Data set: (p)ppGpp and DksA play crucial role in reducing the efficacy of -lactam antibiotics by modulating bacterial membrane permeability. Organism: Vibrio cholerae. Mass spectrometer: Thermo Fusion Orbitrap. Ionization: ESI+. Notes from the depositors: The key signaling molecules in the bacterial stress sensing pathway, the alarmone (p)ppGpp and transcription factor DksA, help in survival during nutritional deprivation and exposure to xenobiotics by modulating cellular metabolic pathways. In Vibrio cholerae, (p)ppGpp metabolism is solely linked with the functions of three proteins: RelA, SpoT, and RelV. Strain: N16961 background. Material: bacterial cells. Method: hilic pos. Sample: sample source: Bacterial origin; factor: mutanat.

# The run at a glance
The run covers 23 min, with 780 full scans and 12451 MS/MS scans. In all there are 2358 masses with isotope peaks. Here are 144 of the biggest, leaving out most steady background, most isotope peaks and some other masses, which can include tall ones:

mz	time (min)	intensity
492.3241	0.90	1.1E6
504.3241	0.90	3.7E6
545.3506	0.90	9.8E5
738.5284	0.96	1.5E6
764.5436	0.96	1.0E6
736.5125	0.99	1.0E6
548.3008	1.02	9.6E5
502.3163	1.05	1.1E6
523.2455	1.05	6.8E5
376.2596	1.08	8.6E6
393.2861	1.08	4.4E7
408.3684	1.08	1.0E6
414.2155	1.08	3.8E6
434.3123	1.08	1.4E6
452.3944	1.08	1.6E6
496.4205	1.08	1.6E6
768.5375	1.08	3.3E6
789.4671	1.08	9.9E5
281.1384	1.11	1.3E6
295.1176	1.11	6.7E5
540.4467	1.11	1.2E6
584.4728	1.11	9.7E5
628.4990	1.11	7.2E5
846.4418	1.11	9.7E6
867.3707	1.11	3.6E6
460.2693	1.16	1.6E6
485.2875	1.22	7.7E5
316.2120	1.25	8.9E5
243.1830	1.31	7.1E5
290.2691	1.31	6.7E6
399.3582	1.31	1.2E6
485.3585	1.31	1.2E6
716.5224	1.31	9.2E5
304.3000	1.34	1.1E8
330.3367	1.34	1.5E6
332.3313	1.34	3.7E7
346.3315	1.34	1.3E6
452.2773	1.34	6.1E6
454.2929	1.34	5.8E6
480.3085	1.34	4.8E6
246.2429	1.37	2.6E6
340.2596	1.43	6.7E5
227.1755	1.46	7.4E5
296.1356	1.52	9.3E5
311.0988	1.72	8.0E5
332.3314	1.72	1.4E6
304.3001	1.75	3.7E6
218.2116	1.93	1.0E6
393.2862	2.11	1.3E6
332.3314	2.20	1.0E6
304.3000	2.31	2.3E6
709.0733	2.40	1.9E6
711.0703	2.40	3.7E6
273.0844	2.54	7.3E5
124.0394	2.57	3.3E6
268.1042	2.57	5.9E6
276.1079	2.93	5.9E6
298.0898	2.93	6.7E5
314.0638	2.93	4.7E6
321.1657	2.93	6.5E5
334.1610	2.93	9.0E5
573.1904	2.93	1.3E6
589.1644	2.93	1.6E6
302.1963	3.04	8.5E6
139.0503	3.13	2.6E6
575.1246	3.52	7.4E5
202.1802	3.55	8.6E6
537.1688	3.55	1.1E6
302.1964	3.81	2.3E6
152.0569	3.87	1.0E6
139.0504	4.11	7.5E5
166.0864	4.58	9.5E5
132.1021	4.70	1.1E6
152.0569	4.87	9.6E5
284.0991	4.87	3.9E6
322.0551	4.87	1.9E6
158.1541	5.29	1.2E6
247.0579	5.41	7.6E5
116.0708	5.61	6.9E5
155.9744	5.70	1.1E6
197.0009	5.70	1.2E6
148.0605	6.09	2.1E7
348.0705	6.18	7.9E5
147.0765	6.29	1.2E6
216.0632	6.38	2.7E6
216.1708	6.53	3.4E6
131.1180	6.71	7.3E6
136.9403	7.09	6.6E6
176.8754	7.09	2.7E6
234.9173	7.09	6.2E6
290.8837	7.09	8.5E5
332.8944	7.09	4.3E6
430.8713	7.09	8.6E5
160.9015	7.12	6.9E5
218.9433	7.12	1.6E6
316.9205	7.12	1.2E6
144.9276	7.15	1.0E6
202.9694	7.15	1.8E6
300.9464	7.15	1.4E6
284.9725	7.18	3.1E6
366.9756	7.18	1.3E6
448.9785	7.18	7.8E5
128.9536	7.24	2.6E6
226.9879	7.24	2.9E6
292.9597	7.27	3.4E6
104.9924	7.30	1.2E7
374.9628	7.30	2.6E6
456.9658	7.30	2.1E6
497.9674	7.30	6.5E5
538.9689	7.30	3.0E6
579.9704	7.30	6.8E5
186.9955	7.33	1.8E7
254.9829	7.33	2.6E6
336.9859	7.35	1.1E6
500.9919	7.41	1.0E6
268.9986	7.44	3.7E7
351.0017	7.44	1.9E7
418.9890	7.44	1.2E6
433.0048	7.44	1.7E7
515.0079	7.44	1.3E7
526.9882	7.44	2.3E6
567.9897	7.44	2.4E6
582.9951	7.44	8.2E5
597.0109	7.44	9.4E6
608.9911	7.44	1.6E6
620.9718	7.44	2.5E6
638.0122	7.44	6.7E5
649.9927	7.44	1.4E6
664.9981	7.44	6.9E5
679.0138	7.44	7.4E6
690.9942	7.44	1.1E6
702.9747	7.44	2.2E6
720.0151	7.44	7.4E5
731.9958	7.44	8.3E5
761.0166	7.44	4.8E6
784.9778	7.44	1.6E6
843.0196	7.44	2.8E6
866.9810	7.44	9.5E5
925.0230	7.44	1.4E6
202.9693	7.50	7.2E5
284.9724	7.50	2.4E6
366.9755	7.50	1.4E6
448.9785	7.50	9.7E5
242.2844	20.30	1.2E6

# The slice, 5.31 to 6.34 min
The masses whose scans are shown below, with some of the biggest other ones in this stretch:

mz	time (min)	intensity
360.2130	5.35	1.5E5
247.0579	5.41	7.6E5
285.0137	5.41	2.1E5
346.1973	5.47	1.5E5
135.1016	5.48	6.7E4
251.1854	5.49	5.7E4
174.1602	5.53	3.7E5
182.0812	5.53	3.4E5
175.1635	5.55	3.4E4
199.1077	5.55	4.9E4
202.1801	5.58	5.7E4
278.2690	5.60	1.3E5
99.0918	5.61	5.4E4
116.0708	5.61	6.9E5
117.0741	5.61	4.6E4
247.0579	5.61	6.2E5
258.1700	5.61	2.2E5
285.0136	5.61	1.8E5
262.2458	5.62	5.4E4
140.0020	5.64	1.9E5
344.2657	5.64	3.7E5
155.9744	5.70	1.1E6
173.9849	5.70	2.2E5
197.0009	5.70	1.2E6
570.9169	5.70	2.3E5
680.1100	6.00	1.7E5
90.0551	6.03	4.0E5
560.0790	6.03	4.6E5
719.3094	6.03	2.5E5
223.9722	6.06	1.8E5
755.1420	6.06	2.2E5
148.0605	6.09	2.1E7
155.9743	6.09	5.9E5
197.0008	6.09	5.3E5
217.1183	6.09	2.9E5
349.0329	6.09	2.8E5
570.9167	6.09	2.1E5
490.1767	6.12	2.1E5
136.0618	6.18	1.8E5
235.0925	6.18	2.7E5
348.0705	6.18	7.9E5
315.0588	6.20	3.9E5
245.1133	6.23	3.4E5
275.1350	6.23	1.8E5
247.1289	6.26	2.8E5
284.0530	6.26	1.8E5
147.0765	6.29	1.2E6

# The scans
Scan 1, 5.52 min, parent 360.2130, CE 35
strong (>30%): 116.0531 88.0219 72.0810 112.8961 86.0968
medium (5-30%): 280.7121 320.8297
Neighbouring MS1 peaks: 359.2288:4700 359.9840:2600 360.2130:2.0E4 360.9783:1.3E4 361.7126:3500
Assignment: Ion formula probably C16H30N3O6+. A better scan would help confirm this. Much of the strong signal is not assigned to this ion.

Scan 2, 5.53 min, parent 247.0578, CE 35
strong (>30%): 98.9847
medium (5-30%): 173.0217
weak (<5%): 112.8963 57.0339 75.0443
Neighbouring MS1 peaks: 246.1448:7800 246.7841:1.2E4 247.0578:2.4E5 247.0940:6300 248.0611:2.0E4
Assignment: [M+H]+ of C6H15O8P, probably glycero-3-phospho-(1'-glycerol), O=P(O)(OCC(O)CO)OCC(O)CO. Estimated probability 0.72.
Possible structures for C6H15O8P [M+H]+ (probability): glycero-3-phospho-(1'-glycerol), O=P(O)(OCC(O)CO)OCC(O)CO 0.72; O=P(O)(OCC(O)CO)OC(CO)CO 0.04; other 0.24
Assigned peaks: 173.0217 C3H10O6P+; 98.9847 H4O4P+

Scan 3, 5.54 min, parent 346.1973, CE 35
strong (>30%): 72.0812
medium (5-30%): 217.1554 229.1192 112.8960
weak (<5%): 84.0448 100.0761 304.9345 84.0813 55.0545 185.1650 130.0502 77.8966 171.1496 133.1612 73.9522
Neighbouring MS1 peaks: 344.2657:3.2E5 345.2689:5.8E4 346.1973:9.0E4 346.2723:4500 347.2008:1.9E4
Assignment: Tentatively Val-Glu-Val, CC(C)C(N)C(=O)NC(CCC(=O)O)C(=O)NC(C(=O)O)C(C)C or a related isomer (C15H27N3O6, [M+H]+). Estimated probability 0.50.
Assigned peaks: 229.1192 C10H17N2O4+; 217.1554 C10H21N2O3+; 84.0448 C4H6NO+; 72.0812 C4H10N+

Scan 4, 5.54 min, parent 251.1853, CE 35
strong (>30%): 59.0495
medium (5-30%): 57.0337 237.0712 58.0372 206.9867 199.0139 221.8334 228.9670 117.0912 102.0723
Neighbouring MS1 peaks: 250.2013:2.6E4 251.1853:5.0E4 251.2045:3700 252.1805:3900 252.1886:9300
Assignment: [M+H]+ of C12H26O5; best candidate, uncertain: Tetrapropylene glycol, CC(O)COC(C)COC(C)COC(C)CO. A better scan would help confirm this. Estimated probability 0.63.
Possible structures for C12H26O5 [M+H]+ (probability): Tetrapropylene glycol, CC(O)COC(C)COC(C)COC(C)CO 0.63; CC(O)COC(C)COCC(C)OCC(C)O 0.04; other 0.33
Assigned peaks: 117.0912 C6H13O2+; 59.0495 C3H7O+; 57.0337 C3H5O+

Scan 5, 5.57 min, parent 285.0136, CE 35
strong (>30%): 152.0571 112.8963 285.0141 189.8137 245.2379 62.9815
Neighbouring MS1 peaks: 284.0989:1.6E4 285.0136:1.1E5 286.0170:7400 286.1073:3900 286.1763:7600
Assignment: Comes out with scan 2, and together they fit one molecule, C6H15O8P, as [M+H]+ there and [M+K]+ here. The ion is then C6H15KO8P+.

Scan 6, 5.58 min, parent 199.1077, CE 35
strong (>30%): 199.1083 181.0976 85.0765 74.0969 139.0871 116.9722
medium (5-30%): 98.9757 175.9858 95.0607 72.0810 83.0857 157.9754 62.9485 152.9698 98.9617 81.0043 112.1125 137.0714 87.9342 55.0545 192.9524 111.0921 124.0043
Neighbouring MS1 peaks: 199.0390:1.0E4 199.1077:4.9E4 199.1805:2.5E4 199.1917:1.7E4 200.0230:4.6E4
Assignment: Composition C9H15N2O3+; not identified further. Estimated probability 0.98.
Assigned peaks: 199.1083 C9H15N2O3+ (precursor); 181.0976 C9H13N2O2+; 139.0871 C7H11N2O+; 137.0714 C7H9N2O+; 112.1125 C7H14N+; 111.0921 C6H11N2+; 95.0607 C5H7N2+; 85.0765 C4H9N2+; 83.0857 C6H11+; 74.0969 C4H12N+; 72.0810 C4H10N+; 55.0545 C4H7+

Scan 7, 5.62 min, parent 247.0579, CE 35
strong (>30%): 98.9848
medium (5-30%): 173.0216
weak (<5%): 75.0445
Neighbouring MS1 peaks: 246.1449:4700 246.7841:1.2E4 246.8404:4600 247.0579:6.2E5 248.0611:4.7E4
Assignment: [M+H]+ of C6H15O8P, probably glycero-3-phospho-(1'-glycerol), O=P(O)(OCC(O)CO)OCC(O)CO. Estimated probability 0.72.
Possible structures for C6H15O8P [M+H]+ (probability): glycero-3-phospho-(1'-glycerol), O=P(O)(OCC(O)CO)OCC(O)CO 0.72; O=P(O)(OCC(O)CO)OC(CO)CO 0.04; other 0.24
Assigned peaks: 173.0216 C3H10O6P+; 98.9848 H4O4P+

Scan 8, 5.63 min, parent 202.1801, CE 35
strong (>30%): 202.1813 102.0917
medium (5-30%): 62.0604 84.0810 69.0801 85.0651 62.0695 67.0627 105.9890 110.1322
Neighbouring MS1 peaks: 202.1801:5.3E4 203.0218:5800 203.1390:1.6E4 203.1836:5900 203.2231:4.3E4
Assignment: [M+H]+ of C11H23NO2; best candidate, uncertain: 4-Hydroxy-1-(2-hydroxyethyl)-2,2,6,6-tetramethylpiperidine, CC1(C)CC(O)CC(C)(C)N1CCO. Estimated probability 0.64.
Possible structures for C11H23NO2 [M+H]+ (probability): 4-Hydroxy-1-(2-hydroxyethyl)-2,2,6,6-tetramethylpiperidine, CC1(C)CC(O)CC(C)(C)N1CCO 0.64; 1-(2-hydroxyethyl)-2,2,5,6-tetramethylpiperidin-4-ol, CC1C(O)CC(C)(C)N(CCO)C1C 0.04; other 0.32
Assigned peaks: 202.1813 C11H24NO2+ (precursor); 102.0917 C5H12NO+; 85.0651 C5H9O+; 84.0810 C5H10N+; 62.0604 C2H8NO+

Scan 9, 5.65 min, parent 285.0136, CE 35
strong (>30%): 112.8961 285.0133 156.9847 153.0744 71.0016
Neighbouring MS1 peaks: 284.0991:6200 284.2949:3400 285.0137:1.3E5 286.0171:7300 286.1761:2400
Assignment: Comes out with scan 2, and together they fit one molecule, C6H15O8P, as [M+H]+ there and [M+K]+ here. The ion is then C6H15KO8P+.

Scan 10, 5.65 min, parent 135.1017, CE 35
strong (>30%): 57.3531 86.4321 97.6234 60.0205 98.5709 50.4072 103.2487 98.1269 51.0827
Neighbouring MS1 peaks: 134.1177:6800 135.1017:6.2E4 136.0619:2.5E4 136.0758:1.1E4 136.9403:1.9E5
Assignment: Ion formula probably C6H15O3+. A better scan would help confirm this. Much of the strong signal is not assigned to this ion.

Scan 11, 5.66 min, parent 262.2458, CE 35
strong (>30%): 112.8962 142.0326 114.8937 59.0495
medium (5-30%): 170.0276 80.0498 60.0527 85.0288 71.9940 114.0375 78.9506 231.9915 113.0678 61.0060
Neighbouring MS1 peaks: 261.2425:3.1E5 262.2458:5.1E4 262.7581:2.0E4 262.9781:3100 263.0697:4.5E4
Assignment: Composition C15H33O3+; not identified further. What was isolated is the M+1 isotope of that ion.

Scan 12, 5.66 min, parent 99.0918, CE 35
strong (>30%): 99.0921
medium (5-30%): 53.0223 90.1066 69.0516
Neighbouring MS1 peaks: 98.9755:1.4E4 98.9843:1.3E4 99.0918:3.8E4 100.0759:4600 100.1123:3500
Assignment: Ion formula probably C5H11N2+. The spectrum may be mixed.

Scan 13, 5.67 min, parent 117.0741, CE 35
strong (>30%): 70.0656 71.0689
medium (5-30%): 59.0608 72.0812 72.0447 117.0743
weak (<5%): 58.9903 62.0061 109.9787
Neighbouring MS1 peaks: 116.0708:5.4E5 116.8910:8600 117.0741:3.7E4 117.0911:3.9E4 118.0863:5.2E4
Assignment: Ion C5H10NO2+, likely [M+H]+ of C5H9NO2; structure open. Estimated probability 0.73. Likely class: Carboxylic acids and derivatives. What was isolated is the M+1 isotope of that ion. The spectrum may be mixed.

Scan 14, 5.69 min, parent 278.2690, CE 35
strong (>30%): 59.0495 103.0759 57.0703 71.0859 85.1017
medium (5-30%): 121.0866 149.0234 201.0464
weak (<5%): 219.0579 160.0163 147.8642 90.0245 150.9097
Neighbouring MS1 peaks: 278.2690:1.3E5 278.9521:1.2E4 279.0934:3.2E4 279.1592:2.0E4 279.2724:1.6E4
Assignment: Tentatively 1-[2-(2-methoxyethoxy)ethoxy]decane, CCCCCCCCCCOCCOCCOC or a related isomer (C15H32O3, [M+NH4]+). Estimated probability 0.52.
Assigned peaks: 121.0866 C5H13O3+; 103.0759 C5H11O2+; 85.1017 C6H13+; 71.0859 C5H11+; 59.0495 C3H7O+; 57.0703 C4H9+

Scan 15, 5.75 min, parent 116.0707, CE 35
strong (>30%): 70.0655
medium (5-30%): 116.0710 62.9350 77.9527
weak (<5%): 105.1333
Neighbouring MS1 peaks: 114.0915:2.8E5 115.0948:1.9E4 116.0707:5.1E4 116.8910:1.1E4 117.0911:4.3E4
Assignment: Ion C5H10NO2+, likely [M+H]+ of C5H9NO2; structure open. Estimated probability 0.83. Likely class: Carboxylic acids and derivatives.
Possible structures for C5H9NO2 [M+H]+ (probability): Proline, O=C(O)C1CCCN1 0.37; Allylglycine, C=CCC(N)C(=O)O 0.04; other 0.59
Assigned peaks: 116.0710 C5H10NO2+ (precursor); 70.0655 C4H8N+

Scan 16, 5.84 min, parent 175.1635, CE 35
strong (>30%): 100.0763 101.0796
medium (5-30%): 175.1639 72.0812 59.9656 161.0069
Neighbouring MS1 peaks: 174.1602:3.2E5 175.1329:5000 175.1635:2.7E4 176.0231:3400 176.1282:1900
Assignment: Composition C8H20N3O+; not identified further. What was isolated is the M+1 isotope of that ion.

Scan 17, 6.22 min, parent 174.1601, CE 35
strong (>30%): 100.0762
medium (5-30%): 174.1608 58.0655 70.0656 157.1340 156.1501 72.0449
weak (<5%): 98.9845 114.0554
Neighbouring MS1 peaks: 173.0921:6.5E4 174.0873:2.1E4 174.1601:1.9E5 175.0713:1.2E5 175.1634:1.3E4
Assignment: Composition C8H20N3O+; not identified further. Estimated probability 1.00.
Assigned peaks: 174.1608 C8H20N3O+ (precursor); 157.1340 C8H17N2O+; 156.1501 C8H18N3+; 100.0762 C5H10NO+; 72.0449 C3H6NO+; 70.0656 C4H8N+; 58.0655 C3H8N+

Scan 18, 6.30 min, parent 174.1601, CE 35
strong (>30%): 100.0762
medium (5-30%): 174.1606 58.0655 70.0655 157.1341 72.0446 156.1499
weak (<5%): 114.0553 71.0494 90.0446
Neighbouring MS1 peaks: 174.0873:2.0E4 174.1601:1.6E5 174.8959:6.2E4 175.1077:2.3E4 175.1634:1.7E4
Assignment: Composition C8H20N3O+; not identified further. Estimated probability 1.00.
Assigned peaks: 174.1606 C8H20N3O+ (precursor); 157.1341 C8H17N2O+; 156.1499 C8H18N3+; 100.0762 C5H10NO+; 72.0446 C3H6NO+; 70.0655 C4H8N+; 58.0655 C3H8N+

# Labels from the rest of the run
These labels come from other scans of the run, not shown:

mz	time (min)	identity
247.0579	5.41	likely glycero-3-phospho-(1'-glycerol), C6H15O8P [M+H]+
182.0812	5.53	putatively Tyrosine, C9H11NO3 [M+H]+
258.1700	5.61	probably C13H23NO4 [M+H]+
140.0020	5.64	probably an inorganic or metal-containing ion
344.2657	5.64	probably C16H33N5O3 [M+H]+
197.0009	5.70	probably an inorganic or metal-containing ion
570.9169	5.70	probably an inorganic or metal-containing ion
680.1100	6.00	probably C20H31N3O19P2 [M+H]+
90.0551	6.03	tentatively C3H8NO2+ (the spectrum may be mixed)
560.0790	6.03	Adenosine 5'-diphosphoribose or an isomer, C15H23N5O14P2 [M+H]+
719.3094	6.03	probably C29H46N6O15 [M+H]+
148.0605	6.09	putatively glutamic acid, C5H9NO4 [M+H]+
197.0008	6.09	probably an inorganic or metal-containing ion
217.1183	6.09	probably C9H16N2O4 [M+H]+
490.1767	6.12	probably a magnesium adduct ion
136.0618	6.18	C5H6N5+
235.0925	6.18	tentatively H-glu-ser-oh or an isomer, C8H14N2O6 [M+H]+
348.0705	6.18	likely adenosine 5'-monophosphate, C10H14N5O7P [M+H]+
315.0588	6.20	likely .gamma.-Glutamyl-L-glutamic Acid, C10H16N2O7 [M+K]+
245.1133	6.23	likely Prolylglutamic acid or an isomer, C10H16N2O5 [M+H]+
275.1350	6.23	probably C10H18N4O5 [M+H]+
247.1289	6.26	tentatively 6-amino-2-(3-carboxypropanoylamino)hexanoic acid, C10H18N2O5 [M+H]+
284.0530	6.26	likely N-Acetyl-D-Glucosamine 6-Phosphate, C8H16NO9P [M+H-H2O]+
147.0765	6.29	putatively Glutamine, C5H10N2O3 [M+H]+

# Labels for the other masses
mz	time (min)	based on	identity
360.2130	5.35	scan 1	tentatively C16H30N3O6+ (the spectrum may be mixed)
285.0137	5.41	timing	probably [M+K]+ of the molecule that gives 247.0579 (likely glycero-3-phospho-(1'-glycerol))
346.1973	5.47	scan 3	tentatively Val-Glu-Val or an isomer, C15H27N3O6 [M+H]+
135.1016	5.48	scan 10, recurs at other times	tentatively C6H15O3+ (the spectrum may be mixed) (perhaps background, or a peak's tail)
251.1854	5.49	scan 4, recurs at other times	tentatively Tetrapropylene glycol, C12H26O5 [M+H]+, usually a lab contaminant (perhaps background, or a peak's tail)
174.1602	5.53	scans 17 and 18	C8H20N3O+
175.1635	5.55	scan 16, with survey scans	probably an isotope peak of 174.1602
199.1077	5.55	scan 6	C9H15N2O3+
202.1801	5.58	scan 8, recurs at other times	tentatively 4-Hydroxy-1-(2-hydroxyethyl)-2,2,6,6-tetramethylpiperidine, C11H23NO2 [M+H]+, usually a lab contaminant (perhaps background, or a peak's tail)
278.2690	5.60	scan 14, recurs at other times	tentatively 1-[2-(2-methoxyethoxy)ethoxy]decane or an isomer, C15H32O3 [M+NH4]+, usually a lab contaminant (perhaps background, or a peak's tail)
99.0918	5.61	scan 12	tentatively C5H11N2+ (the spectrum may be mixed)
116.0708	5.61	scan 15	probably C5H9NO2 [M+H]+
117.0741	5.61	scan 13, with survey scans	probably an isotope peak of 116.0708
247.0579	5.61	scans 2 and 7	likely glycero-3-phospho-(1'-glycerol), C6H15O8P [M+H]+
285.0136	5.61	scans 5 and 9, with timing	probably [M+K]+ of the molecule that gives 247.0579 (likely glycero-3-phospho-(1'-glycerol))
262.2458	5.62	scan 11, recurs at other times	perhaps an isotope peak of C15H33O3+ (perhaps background, or a peak's tail)
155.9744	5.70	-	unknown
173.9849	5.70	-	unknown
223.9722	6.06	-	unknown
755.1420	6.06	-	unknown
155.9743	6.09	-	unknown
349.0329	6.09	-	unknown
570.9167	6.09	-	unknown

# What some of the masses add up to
- At 5.41 min, 2 masses probably come from one molecule, likely glycero-3-phospho-(1'-glycerol) (C6H15O8P): 247.0579 [M+H]+ and 285.0137 [M+K]+.
- At 5.61 min, 2 masses probably come from one molecule, likely glycero-3-phospho-(1'-glycerol) (C6H15O8P): 247.0579 [M+H]+ and 285.0136 [M+K]+.